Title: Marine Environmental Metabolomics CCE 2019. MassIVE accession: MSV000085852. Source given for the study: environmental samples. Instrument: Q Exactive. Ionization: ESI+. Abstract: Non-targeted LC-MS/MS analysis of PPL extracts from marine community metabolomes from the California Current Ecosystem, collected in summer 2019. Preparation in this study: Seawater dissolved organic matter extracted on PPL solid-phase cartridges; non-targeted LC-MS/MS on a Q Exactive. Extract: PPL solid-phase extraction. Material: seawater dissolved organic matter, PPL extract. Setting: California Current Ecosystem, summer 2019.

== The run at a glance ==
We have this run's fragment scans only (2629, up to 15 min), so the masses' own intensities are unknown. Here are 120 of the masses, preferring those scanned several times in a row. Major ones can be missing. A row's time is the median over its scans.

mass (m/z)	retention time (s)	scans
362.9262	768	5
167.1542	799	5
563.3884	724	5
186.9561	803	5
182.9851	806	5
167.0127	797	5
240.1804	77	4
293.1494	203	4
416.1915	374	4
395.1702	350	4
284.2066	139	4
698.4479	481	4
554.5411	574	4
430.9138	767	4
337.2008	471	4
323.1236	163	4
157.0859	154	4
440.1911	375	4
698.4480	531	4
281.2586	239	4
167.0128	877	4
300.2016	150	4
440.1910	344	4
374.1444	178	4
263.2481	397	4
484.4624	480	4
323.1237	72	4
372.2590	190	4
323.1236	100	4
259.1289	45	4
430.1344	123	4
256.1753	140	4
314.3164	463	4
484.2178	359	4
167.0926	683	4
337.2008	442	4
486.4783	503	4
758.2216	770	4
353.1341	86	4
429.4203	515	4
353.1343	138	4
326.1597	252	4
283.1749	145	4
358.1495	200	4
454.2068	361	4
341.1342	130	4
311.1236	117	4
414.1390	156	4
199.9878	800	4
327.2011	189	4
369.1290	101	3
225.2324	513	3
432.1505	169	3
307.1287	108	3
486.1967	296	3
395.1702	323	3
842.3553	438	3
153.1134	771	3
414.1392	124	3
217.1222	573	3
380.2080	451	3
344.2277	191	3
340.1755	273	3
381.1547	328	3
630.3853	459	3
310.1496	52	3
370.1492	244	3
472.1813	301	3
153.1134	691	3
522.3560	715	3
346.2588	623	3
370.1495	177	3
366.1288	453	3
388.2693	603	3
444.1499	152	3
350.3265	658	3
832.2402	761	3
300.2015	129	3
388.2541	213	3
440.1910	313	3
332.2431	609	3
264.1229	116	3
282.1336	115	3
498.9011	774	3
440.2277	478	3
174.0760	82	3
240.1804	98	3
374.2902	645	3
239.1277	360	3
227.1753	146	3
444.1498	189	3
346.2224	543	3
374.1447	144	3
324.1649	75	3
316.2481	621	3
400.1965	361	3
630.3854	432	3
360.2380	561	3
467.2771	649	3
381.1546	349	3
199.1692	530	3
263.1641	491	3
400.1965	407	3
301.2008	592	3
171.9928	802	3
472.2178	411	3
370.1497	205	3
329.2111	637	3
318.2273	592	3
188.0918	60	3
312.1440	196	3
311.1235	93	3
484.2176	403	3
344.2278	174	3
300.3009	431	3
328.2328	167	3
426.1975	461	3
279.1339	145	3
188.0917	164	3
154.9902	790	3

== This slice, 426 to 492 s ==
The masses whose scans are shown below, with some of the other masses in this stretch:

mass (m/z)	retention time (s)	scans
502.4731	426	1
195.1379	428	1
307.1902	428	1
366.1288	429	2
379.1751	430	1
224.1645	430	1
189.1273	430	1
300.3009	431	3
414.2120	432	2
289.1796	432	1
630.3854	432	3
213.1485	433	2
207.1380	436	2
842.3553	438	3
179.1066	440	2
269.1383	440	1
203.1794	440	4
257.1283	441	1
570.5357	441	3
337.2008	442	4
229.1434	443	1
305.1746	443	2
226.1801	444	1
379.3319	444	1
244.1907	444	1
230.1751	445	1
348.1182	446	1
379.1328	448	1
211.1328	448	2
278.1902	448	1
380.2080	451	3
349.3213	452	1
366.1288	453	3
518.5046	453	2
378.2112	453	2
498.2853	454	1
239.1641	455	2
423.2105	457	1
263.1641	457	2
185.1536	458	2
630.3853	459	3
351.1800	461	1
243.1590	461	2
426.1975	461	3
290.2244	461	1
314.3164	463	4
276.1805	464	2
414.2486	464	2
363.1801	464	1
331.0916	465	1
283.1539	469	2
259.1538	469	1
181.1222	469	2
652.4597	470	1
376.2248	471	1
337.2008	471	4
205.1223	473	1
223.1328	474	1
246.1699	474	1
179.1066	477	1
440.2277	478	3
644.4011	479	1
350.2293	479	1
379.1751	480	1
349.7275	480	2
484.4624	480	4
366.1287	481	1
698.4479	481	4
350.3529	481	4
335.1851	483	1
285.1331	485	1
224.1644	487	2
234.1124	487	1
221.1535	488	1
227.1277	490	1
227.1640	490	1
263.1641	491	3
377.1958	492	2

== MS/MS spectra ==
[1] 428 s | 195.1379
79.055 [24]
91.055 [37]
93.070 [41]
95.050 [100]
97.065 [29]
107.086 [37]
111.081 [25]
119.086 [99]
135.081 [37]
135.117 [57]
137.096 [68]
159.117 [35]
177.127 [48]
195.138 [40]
Ion formula C12H19O2+; adduct and structure open.
Peak formulas, by exact mass: 79.055 = C6H7+ loss of C6H12O2; 91.055 = C7H7+ loss of C5H12O2; 93.070 = C7H9+ loss of C5H10O2; 95.050 = C6H7O+ loss of C6H12O; 97.065 = C6H9O+ loss of C6H10O; 107.086 = C8H11+ loss of C4H8O2; 111.081 = C7H11O+ loss of C5H8O; 119.086 = C9H11+ loss of C3H8O2; 135.081 = C9H11O+ loss of C3H8O; 135.117 = C10H15+ loss of C2H4O2; 137.096 = C9H13O+ loss of C3H6O; 159.117 = C12H15+ loss of 2 H2O; 177.127 = C12H17O+ loss of H2O; 195.138 = C12H19O2+ precursor

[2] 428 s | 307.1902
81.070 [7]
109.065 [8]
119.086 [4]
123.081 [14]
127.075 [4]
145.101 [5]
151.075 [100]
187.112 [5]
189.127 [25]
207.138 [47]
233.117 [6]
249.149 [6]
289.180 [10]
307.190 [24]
Ion formula C18H27O4+; adduct and structure open.
Peak formulas, by exact mass: 81.070 = C6H9+; 109.065 = C7H9O+ loss of C11H18O3; 119.086 = C9H11+ loss of C9H16O4; 123.081 = C8H11O+ loss of C10H16O3; 127.075 = C7H11O2+ loss of C11H16O2; 145.101 = C11H13+ loss of C7H14O4; 151.075 = C9H11O2+ loss of C9H16O2; 187.112 = C13H15O+ loss of C5H12O3; 189.127 = C13H17O+ loss of C5H10O3; 207.138 = C13H19O2+ loss of C5H8O2; 249.149 = C15H21O3+ loss of C3H6O; 307.190 = C18H27O4+ precursor

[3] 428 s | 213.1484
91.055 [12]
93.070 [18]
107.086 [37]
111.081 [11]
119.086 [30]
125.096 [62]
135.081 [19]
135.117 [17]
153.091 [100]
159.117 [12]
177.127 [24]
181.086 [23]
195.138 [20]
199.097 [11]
Likely formula C12H20O3 ([M+H]+, ion C12H21O3+).
Peak formulas, by exact mass: 91.055 = C7H7+; 93.070 = C7H9+ loss of C5H12O3; 107.086 = C8H11+ loss of C4H10O3; 111.081 = C7H11O+ loss of C5H10O2; 119.086 = C9H11+; 125.096 = C8H13O+ loss of C4H8O2; 135.081 = C9H11O+; 135.117 = C10H15+ loss of C2H6O3; 153.091 = C9H13O2+ loss of C3H8O; 159.117 = C12H15+ loss of 3 H2O; 177.127 = C12H17O+ loss of 2 H2O; 195.138 = C12H19O2+ loss of H2O

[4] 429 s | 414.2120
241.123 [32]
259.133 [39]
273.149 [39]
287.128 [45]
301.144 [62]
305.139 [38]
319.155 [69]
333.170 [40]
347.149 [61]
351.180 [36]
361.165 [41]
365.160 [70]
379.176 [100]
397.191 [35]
Likely formula C20H28O8 ([M+NH4]+, ion C20H32NO8+).
Peak formulas, by exact mass: 273.149 = C17H21O3+; 287.128 = C17H19O4+; 301.144 = C18H21O4+; 305.139 = C17H21O5+; 319.155 = C18H23O5+; 333.170 = C19H25O5+; 347.149 = C19H23O6+; 351.180 = C19H27O6+ loss of CH5NO2; 361.165 = C20H25O6+ loss of 2 H2O + NH3; 365.160 = C19H25O7+; 379.176 = C20H27O7+ loss of H2O + NH3

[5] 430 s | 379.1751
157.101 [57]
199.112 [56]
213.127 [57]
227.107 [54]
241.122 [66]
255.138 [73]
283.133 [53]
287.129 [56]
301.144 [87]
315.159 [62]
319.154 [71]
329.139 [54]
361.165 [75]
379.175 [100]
Likely formula C20H26O7 ([M+H]+, ion C20H27O7+).
Peak formulas, by exact mass: 157.101 = C12H13+; 199.112 = C14H15O+ loss of C6H12O6; 213.127 = C15H17O+ loss of C5H10O6; 227.107 = C15H15O2+ loss of C5H12O5; 255.138 = C17H19O2+ loss of C3H8O5; 283.133 = C18H19O3+; 287.129 = C17H19O4+ loss of C3H8O3; 301.144 = C18H21O4+ loss of C2H6O3; 315.159 = C19H23O4+ loss of CH2O2 + H2O; 319.154 = C18H23O5+ loss of C2H4O2; 329.139 = C19H21O5+; 379.175 = C20H27O7+ precursor

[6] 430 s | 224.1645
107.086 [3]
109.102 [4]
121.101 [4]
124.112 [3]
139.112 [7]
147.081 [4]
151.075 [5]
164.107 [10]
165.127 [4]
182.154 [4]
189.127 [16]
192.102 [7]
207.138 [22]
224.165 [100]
Ion formula C13H22NO2+; adduct and structure open.
Peak formulas, by exact mass: 107.086 = C8H11+ loss of C5H11NO2; 109.102 = C8H13+ loss of C5H9NO2; 139.112 = C9H15O+ loss of C4H7NO; 147.081 = C10H11O+; 151.075 = C9H11O2+ loss of C4H11N; 164.107 = C10H14NO+ loss of C3H8O; 165.127 = C11H17O+ loss of C2H5NO; 182.154 = C11H20NO+ loss of C2H2O; 189.127 = C13H17O+ loss of H2O + NH3; 207.138 = C13H19O2+ loss of NH3; 224.165 = C13H22NO2+ precursor

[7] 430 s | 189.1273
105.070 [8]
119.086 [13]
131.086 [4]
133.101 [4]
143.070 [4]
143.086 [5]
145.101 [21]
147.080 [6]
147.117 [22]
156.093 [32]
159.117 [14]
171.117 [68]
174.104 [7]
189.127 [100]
Ion formula C13H17O+; adduct and structure open.
Peak formulas, by exact mass: 105.070 = C8H9+ loss of C5H8O; 119.086 = C9H11+ loss of C4H6O; 131.086 = C10H11+ loss of C3H6O; 143.086 = C11H11+ loss of C2H6O; 145.101 = C11H13+ loss of C2H4O; 147.080 = C10H11O+ loss of C3H6; 147.117 = C11H15+ loss of C2H2O; 156.093 = C12H12+•; 159.117 = C12H15+ loss of CH2O; 171.117 = C13H15+ loss of H2O; 174.104 = C12H14O+•; 189.127 = C13H17O+ precursor

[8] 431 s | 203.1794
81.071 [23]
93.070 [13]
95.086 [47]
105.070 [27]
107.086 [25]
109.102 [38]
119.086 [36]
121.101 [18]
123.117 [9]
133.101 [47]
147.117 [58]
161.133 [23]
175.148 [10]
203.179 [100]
Ion formula C15H23+; adduct and structure open.
Peak formulas, by exact mass: 81.071 = C6H9+ loss of C9H14; 93.070 = C7H9+ loss of C8H14; 95.086 = C7H11+ loss of C8H12; 105.070 = C8H9+ loss of C7H14; 107.086 = C8H11+ loss of C7H12; 109.102 = C8H13+ loss of C7H10; 119.086 = C9H11+ loss of C6H12; 123.117 = C9H15+ loss of C6H8; 147.117 = C11H15+ loss of C4H8; 161.133 = C12H17+ loss of C3H6; 175.148 = C13H19+ loss of C2H4; 203.179 = C15H23+ precursor

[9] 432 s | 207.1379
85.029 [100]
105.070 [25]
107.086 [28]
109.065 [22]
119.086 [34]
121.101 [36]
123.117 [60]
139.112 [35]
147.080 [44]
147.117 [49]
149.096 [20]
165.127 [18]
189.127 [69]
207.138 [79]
Ion formula C13H19O2+; adduct and structure open.
Peak formulas, by exact mass: 85.029 = C4H5O2+ loss of C9H14; 105.070 = C8H9+ loss of C5H10O2; 107.086 = C8H11+ loss of C5H8O2; 109.065 = C7H9O+ loss of C6H10O; 119.086 = C9H11+ loss of C4H8O2; 123.117 = C9H15+ loss of C4H4O2; 139.112 = C9H15O+ loss of C4H4O; 147.080 = C10H11O+ loss of C3H8O; 147.117 = C11H15+ loss of C2H4O2; 149.096 = C10H13O+ loss of C3H6O; 165.127 = C11H17O+ loss of C2H2O; 189.127 = C13H17O+ loss of H2O; 207.138 = C13H19O2+ precursor

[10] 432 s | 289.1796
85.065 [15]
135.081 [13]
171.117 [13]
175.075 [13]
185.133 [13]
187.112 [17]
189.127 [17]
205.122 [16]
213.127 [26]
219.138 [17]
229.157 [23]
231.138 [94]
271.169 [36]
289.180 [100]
Ion formula C18H25O3+; adduct and structure open.
Peak formulas, by exact mass: 85.065 = C5H9O+; 135.081 = C9H11O+ loss of C9H14O2; 171.117 = C13H15+ loss of C5H10O3; 175.075 = C11H11O2+ loss of C7H14O; 185.133 = C14H17+ loss of C4H8O3; 187.112 = C13H15O+ loss of C5H10O2; 189.127 = C13H17O+ loss of C5H8O2; 205.122 = C13H17O2+ loss of C5H8O; 213.127 = C15H17O+ loss of C3H8O2; 219.138 = C14H19O2+ loss of C4H6O; 231.138 = C15H19O2+ loss of C3H6O; 271.169 = C18H23O2+ loss of H2O; 289.180 = C18H25O3+ precursor

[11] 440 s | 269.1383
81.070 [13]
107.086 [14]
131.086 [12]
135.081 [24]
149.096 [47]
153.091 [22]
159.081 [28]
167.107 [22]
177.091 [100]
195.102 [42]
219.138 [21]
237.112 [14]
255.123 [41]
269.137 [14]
Likely formula C14H20O5 ([M+H]+, ion C14H21O5+).
Peak formulas, by exact mass: 81.070 = C6H9+ loss of C8H12O5; 107.086 = C8H11+ loss of C6H10O5; 131.086 = C10H11+ loss of C4H10O5; 135.081 = C9H11O+ loss of C5H10O4; 149.096 = C10H13O+ loss of C4H8O4; 153.091 = C9H13O2+ loss of C5H8O3; 159.081 = C11H11O+; 167.107 = C10H15O2+ loss of C4H6O3; 177.091 = C11H13O2+ loss of C3H8O3; 195.102 = C11H15O3+ loss of C3H6O2; 237.112 = C13H17O4+ loss of CH4O; 255.123 = C13H19O5+ loss of CH2; 269.137 = C14H21O5+ precursor

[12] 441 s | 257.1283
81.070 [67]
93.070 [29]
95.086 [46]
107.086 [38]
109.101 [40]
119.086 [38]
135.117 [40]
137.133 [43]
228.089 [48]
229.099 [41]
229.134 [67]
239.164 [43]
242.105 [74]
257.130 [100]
Ion formula C15H17N2O2+; adduct and structure open.
Peak formulas, by exact mass: 81.070 = C6H9+ loss of C9H8N2O2; 93.070 = C7H9+ loss of C8H8N2O2; 95.086 = C7H11+ loss of C8H6N2O2; 107.086 = C8H11+ loss of C7H6N2O2; 109.101 = C8H13+ loss of C7H4N2O2; 119.086 = C9H11+ loss of C6H6N2O2; 229.099 = C13H13N2O2+ loss of C2H4; 229.134 = C14H17N2O+ loss of CO; 242.105 = C14H14N2O2+•; 257.130 = C15H17N2O2+ precursor

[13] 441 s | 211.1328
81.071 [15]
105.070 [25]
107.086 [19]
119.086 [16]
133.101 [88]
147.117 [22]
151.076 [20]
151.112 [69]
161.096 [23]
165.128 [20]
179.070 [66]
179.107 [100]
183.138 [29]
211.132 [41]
Ion formula C12H19O3+; adduct and structure open.
Peak formulas, by exact mass: 81.071 = C6H9+ loss of C6H10O3; 105.070 = C8H9+ loss of C4H10O3; 107.086 = C8H11+ loss of C4H8O3; 119.086 = C9H11+ loss of C3H8O3; 147.117 = C11H15+ loss of CH2O2 + H2O; 151.076 = C9H11O2+ loss of C3H8O; 151.112 = C10H15O+ loss of C2H4O2; 161.096 = C11H13O+; 165.128 = C11H17O+ loss of CH2O2; 179.107 = C11H15O2+ loss of CH4O; 183.138 = C11H19O2+ loss of CO; 211.132 = C12H19O3+ precursor

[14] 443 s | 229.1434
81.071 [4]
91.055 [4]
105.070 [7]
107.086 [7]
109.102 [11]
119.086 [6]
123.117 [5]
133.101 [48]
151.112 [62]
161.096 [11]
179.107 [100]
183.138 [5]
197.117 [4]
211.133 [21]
Likely formula C12H20O4 ([M+H]+, ion C12H21O4+).
Peak formulas, by exact mass: 81.071 = C6H9+ loss of C6H12O4; 91.055 = C7H7+; 105.070 = C8H9+; 107.086 = C8H11+ loss of C4H10O4; 109.102 = C8H13+ loss of C4H8O4; 119.086 = C9H11+; 123.117 = C9H15+ loss of C3H6O4; 151.112 = C10H15O+ loss of C2H6O3; 161.096 = C11H13O+; 179.107 = C11H15O2+; 183.138 = C11H19O2+ loss of CH2O2; 197.117 = C11H17O3+ loss of CH4O; 211.133 = C12H19O3+ loss of H2O

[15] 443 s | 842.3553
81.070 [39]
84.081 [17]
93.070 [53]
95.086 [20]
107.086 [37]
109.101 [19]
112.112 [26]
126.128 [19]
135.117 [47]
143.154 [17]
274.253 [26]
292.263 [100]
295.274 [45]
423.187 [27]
Fragments with one fitting formula: 143.154 C8H19N2+, 135.117 C10H15+, 126.128 C8H16N+, 112.112 C7H14N+, 109.101 C8H13+, 107.086 C8H11+, 95.086 C7H11+, 93.070 C7H9+, 84.081 C5H10N+, 81.070 C6H9+. Often a marker: 84.081 (lysine or pipecolate immonium); isomers are possible. No formula scored well. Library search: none.

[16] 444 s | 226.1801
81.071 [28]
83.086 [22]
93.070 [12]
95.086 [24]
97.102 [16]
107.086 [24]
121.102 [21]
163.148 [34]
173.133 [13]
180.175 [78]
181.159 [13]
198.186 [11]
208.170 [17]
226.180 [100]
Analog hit: Brassylic acid | O=C(O)CCCCCCCCCCCC(=O)O | [M+H-H2O]+ | delta -0.9840 | +HN -O. Ion formula C13H24NO2+. Suggests O replaced by NH (such as acid to amide). The link is tentative.
Peak formulas, by exact mass: 81.071 = C6H9+ loss of C7H15NO2; 83.086 = C6H11+ loss of C7H13NO2; 93.070 = C7H9+ loss of C6H15NO2; 95.086 = C7H11+ loss of C6H13NO2; 97.102 = C7H13+ loss of C6H11NO2; 107.086 = C8H11+ loss of C5H13NO2; 163.148 = C12H19+ loss of CH5NO2; 173.133 = C13H17+ loss of 2 H2O + NH3; 180.175 = C12H22N+ loss of CH2O2; 181.159 = C12H21O+ loss of CH3NO; 208.170 = C13H22NO+ loss of H2O; 226.180 = C13H24NO2+ precursor

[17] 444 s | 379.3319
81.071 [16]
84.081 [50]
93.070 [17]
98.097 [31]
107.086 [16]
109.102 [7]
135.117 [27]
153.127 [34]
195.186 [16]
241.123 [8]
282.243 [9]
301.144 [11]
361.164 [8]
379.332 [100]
Tentative formulas, best first: C23H43N2O2+ 0.76. Top candidate: [M+H]+ of C23H42N2O2. Assuming C23H43N2O2+: fragments: 282.243 C17H32NO2+, 195.186 C12H23N2+, 153.127 C10H17O+, 135.117 C10H15+, 109.102 C8H13+, 107.086 C8H11+, 98.097 C6H12N+, 93.070 C7H9+, 84.081 C5H10N+, 81.071 C6H9+. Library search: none.

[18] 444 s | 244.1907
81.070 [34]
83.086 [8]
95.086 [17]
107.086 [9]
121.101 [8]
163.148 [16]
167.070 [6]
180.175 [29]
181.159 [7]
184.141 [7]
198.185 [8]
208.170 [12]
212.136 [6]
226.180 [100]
Likely formula C13H25NO3 ([M+H]+, ion C13H26NO3+). Class: Fatty Acyls.
Structure candidates for C13H25NO3 [M+H]+, most likely first: 13-amino-13-oxotridecanoic acid, NC(=O)CCCCCCCCCCCC(=O)O (in silico) (0.21); something else (0.79)
Peak formulas, by exact mass: 81.070 = C6H9+ loss of C7H17NO3; 83.086 = C6H11+ loss of C7H15NO3; 95.086 = C7H11+ loss of C6H15NO3; 107.086 = C8H11+; 163.148 = C12H19+; 180.175 = C12H22N+ loss of CH2O2 + H2O; 181.159 = C12H21O+ loss of CH5NO2; 198.185 = C12H24NO+ loss of CH2O2; 208.170 = C13H22NO+ loss of 2 H2O; 226.180 = C13H24NO2+ loss of H2O

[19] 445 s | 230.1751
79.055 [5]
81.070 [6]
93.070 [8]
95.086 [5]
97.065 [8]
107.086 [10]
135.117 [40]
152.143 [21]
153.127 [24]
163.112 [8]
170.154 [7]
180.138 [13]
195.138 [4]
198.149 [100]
Likely formula C12H23NO3 ([M+H]+, ion C12H24NO3+). Class: Fatty Acyls.
Peak formulas, by exact mass: 79.055 = C6H7+; 81.070 = C6H9+ loss of C6H15NO3; 93.070 = C7H9+; 95.086 = C7H11+ loss of C5H13NO3; 97.065 = C6H9O+ loss of C6H15NO2; 107.086 = C8H11+; 135.117 = C10H15+; 152.143 = C10H18N+ loss of C2H6O3; 153.127 = C10H17O+ loss of C2H7NO2; 163.112 = C11H15O+; 170.154 = C10H20NO+ loss of C2H4O2; 180.138 = C11H18NO+; 195.138 = C12H19O2+ loss of H2O + NH3; 198.149 = C11H20NO2+ loss of CH4O

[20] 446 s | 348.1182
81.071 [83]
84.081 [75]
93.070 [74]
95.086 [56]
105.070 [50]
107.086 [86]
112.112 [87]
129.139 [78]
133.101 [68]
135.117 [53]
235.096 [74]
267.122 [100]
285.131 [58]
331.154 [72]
Fragments with one fitting formula: 135.117 C10H15+, 129.139 C7H17N2+, 112.112 C7H14N+, 107.086 C8H11+, 105.070 C8H9+, 95.086 C7H11+, 93.070 C7H9+, 84.081 C5H10N+, 81.071 C6H9+. Often a marker: 84.081 (lysine or pipecolate immonium); isomers are possible. No formula scored well. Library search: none.

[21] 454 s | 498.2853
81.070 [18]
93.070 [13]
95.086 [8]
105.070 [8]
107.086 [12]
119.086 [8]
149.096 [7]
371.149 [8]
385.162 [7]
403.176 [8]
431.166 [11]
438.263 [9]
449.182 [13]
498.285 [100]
Tentative composition C29H40NO6+.
Peak formulas, by exact mass: 81.070 = C6H9+; 93.070 = C7H9+; 95.086 = C7H11+; 105.070 = C8H9+; 107.086 = C8H11+; 119.086 = C9H11+; 149.096 = C10H13O+; 371.149 = C21H23O6+ loss of C8H17N; 498.285 = C29H40NO6+ precursor

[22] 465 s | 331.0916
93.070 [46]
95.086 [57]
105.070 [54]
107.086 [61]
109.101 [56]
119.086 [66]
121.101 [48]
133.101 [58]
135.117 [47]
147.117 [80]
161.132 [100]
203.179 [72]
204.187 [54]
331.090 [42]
Fragments with one fitting formula: 119.086 C9H11+, 109.101 C8H13+, 107.086 C8H11+, 105.070 C8H9+, 95.086 C7H11+, 93.070 C7H9+. No formula scored well. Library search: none.

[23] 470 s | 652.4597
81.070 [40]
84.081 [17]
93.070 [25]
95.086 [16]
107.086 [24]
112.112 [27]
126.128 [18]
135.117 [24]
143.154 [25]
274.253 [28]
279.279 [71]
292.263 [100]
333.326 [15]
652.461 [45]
Fragments with one fitting formula: 143.154 C8H19N2+, 135.117 C10H15+, 126.128 C8H16N+, 112.112 C7H14N+, 107.086 C8H11+, 95.086 C7H11+, 93.070 C7H9+, 84.081 C5H10N+, 81.070 C6H9+. Often a marker: 84.081 (lysine or pipecolate immonium); isomers are possible. No formula scored well. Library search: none.

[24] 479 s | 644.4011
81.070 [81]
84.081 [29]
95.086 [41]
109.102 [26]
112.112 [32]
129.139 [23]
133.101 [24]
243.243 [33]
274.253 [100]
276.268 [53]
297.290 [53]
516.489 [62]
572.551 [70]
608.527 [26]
Fragments with one fitting formula: 129.139 C7H17N2+, 112.112 C7H14N+, 109.102 C8H13+, 95.086 C7H11+, 84.081 C5H10N+, 81.070 C6H9+. Often a marker: 84.081 (lysine or pipecolate immonium); isomers are possible. No formula scored well. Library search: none.

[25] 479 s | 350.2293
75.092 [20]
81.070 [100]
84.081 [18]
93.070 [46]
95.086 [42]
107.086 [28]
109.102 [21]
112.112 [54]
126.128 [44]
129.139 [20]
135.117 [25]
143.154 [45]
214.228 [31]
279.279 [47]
Fragments with one fitting formula: 143.154 C8H19N2+, 135.117 C10H15+, 129.139 C7H17N2+, 126.128 C8H16N+, 112.112 C7H14N+, 109.102 C8H13+, 107.086 C8H11+, 95.086 C7H11+, 93.070 C7H9+, 84.081 C5H10N+, 81.070 C6H9+, 75.092 C3H11N2+. Often a marker: 84.081 (lysine or pipecolate immonium); isomers are possible. No formula scored well. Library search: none.

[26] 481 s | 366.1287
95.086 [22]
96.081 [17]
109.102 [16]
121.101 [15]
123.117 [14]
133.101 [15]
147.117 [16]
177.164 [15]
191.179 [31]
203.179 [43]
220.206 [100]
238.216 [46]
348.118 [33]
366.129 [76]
Precursor loses H2O to 348.118. Fragments with one fitting formula: 123.117 C9H15+, 109.102 C8H13+, 96.081 C6H10N+, 95.086 C7H11+. No formula scored well. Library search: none.

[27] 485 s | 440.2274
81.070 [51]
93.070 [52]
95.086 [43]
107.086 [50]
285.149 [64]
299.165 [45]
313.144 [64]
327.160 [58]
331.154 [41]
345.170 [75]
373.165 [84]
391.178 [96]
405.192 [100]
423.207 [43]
Likely formula C22H30O8 ([M+NH4]+, ion C22H34NO8+).
Peak formulas, by exact mass: 81.070 = C6H9+; 93.070 = C7H9+; 95.086 = C7H11+; 107.086 = C8H11+; 299.165 = C19H23O3+; 313.144 = C19H21O4+; 327.160 = C20H23O4+; 331.154 = C19H23O5+; 345.170 = C20H25O5+; 373.165 = C21H25O6+; 405.192 = C22H29O7+ loss of H2O + NH3

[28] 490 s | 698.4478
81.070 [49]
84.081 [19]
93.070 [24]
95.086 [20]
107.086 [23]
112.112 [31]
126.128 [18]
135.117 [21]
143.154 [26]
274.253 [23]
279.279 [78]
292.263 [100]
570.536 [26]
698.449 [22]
Fragments with one fitting formula: 143.154 C8H19N2+, 135.117 C10H15+, 126.128 C8H16N+, 112.112 C7H14N+, 107.086 C8H11+, 95.086 C7H11+, 93.070 C7H9+, 84.081 C5H10N+, 81.070 C6H9+. Often a marker: 84.081 (lysine or pipecolate immonium); isomers are possible. No formula scored well. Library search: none.

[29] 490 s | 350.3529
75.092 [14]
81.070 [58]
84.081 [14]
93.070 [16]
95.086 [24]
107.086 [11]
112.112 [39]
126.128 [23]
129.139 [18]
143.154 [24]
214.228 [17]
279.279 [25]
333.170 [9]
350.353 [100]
[M+H]+ of C22H43N3; a weak lead is CC(C)=CCCC(C)=CCCC(C)=CCNCCCNCCCCN or something close to it.
Peak formulas, by exact mass: 75.092 = C3H11N2+; 81.070 = C6H9+; 84.081 = C5H10N+; 93.070 = C7H9+; 95.086 = C7H11+; 107.086 = C8H11+; 112.112 = C7H14N+; 126.128 = C8H16N+; 129.139 = C7H17N2+; 143.154 = C8H19N2+; 214.228 = C12H28N3+ loss of C10H16; 279.279 = C18H35N2+ loss of C4H9N; 350.353 = C22H44N3+ precursor

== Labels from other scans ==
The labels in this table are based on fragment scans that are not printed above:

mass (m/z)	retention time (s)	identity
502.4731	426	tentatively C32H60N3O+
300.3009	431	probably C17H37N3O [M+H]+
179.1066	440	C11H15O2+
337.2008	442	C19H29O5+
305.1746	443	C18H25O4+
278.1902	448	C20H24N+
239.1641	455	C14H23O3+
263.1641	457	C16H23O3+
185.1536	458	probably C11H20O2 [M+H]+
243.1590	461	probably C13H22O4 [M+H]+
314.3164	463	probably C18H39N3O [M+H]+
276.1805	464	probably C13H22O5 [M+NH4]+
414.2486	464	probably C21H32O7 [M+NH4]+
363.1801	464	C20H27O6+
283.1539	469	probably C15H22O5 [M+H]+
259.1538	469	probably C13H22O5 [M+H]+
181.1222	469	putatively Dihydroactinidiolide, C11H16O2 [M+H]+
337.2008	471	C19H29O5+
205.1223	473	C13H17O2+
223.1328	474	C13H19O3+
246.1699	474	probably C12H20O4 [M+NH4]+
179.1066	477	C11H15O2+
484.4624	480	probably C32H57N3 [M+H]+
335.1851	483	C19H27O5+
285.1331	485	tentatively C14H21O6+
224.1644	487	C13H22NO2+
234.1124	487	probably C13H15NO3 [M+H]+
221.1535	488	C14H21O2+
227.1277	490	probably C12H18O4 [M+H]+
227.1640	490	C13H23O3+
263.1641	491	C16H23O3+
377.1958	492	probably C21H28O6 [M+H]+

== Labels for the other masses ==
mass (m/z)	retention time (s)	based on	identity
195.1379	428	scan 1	C12H19O2+
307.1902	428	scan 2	C18H27O4+
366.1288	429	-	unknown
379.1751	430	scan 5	probably C20H26O7 [M+H]+
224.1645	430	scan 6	C13H22NO2+
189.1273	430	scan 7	C13H17O+
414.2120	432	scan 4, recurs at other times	probably C20H28O8 [M+NH4]+ (perhaps background, or a peak's tail)
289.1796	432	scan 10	C18H25O3+
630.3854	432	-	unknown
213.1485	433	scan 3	probably C12H20O3 [M+H]+
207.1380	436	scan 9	C13H19O2+
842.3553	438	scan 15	unknown
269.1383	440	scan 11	probably C14H20O5 [M+H]+
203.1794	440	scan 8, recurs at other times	C15H23+ (perhaps background, or a peak's tail)
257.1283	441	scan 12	C15H17N2O2+
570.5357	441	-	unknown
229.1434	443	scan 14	probably C12H20O4 [M+H]+
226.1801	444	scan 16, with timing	probably [M+H-H2O]+ of the molecule that gives 244.1907 (C13H25NO3)
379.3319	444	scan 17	unknown
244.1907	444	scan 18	probably C13H25NO3 [M+H]+
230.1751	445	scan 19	probably C12H23NO3 [M+H]+
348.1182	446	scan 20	unknown
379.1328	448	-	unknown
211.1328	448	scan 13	C12H19O3+
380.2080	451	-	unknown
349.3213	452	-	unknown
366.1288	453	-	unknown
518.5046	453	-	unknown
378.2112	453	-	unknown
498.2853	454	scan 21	tentatively C29H40NO6+
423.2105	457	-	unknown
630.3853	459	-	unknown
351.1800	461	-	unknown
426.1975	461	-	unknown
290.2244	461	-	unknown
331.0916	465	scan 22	unknown
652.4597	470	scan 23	unknown
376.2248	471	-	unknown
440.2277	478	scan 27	probably C22H30O8 [M+NH4]+
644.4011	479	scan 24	unknown
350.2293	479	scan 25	unknown
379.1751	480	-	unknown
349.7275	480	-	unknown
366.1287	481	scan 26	unknown
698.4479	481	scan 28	unknown
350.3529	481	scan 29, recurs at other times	tentatively CC(C)=CCCC(C)=CCCC(C)=CCNCCCNCCCCN or an isomer, C22H43N3 [M+H]+ (perhaps background, or a peak's tail)

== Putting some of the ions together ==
- At 444 s, 2 masses probably come from one molecule, C13H25NO3: 244.1907 [M+H]+ and 226.1801 [M+H-H2O]+.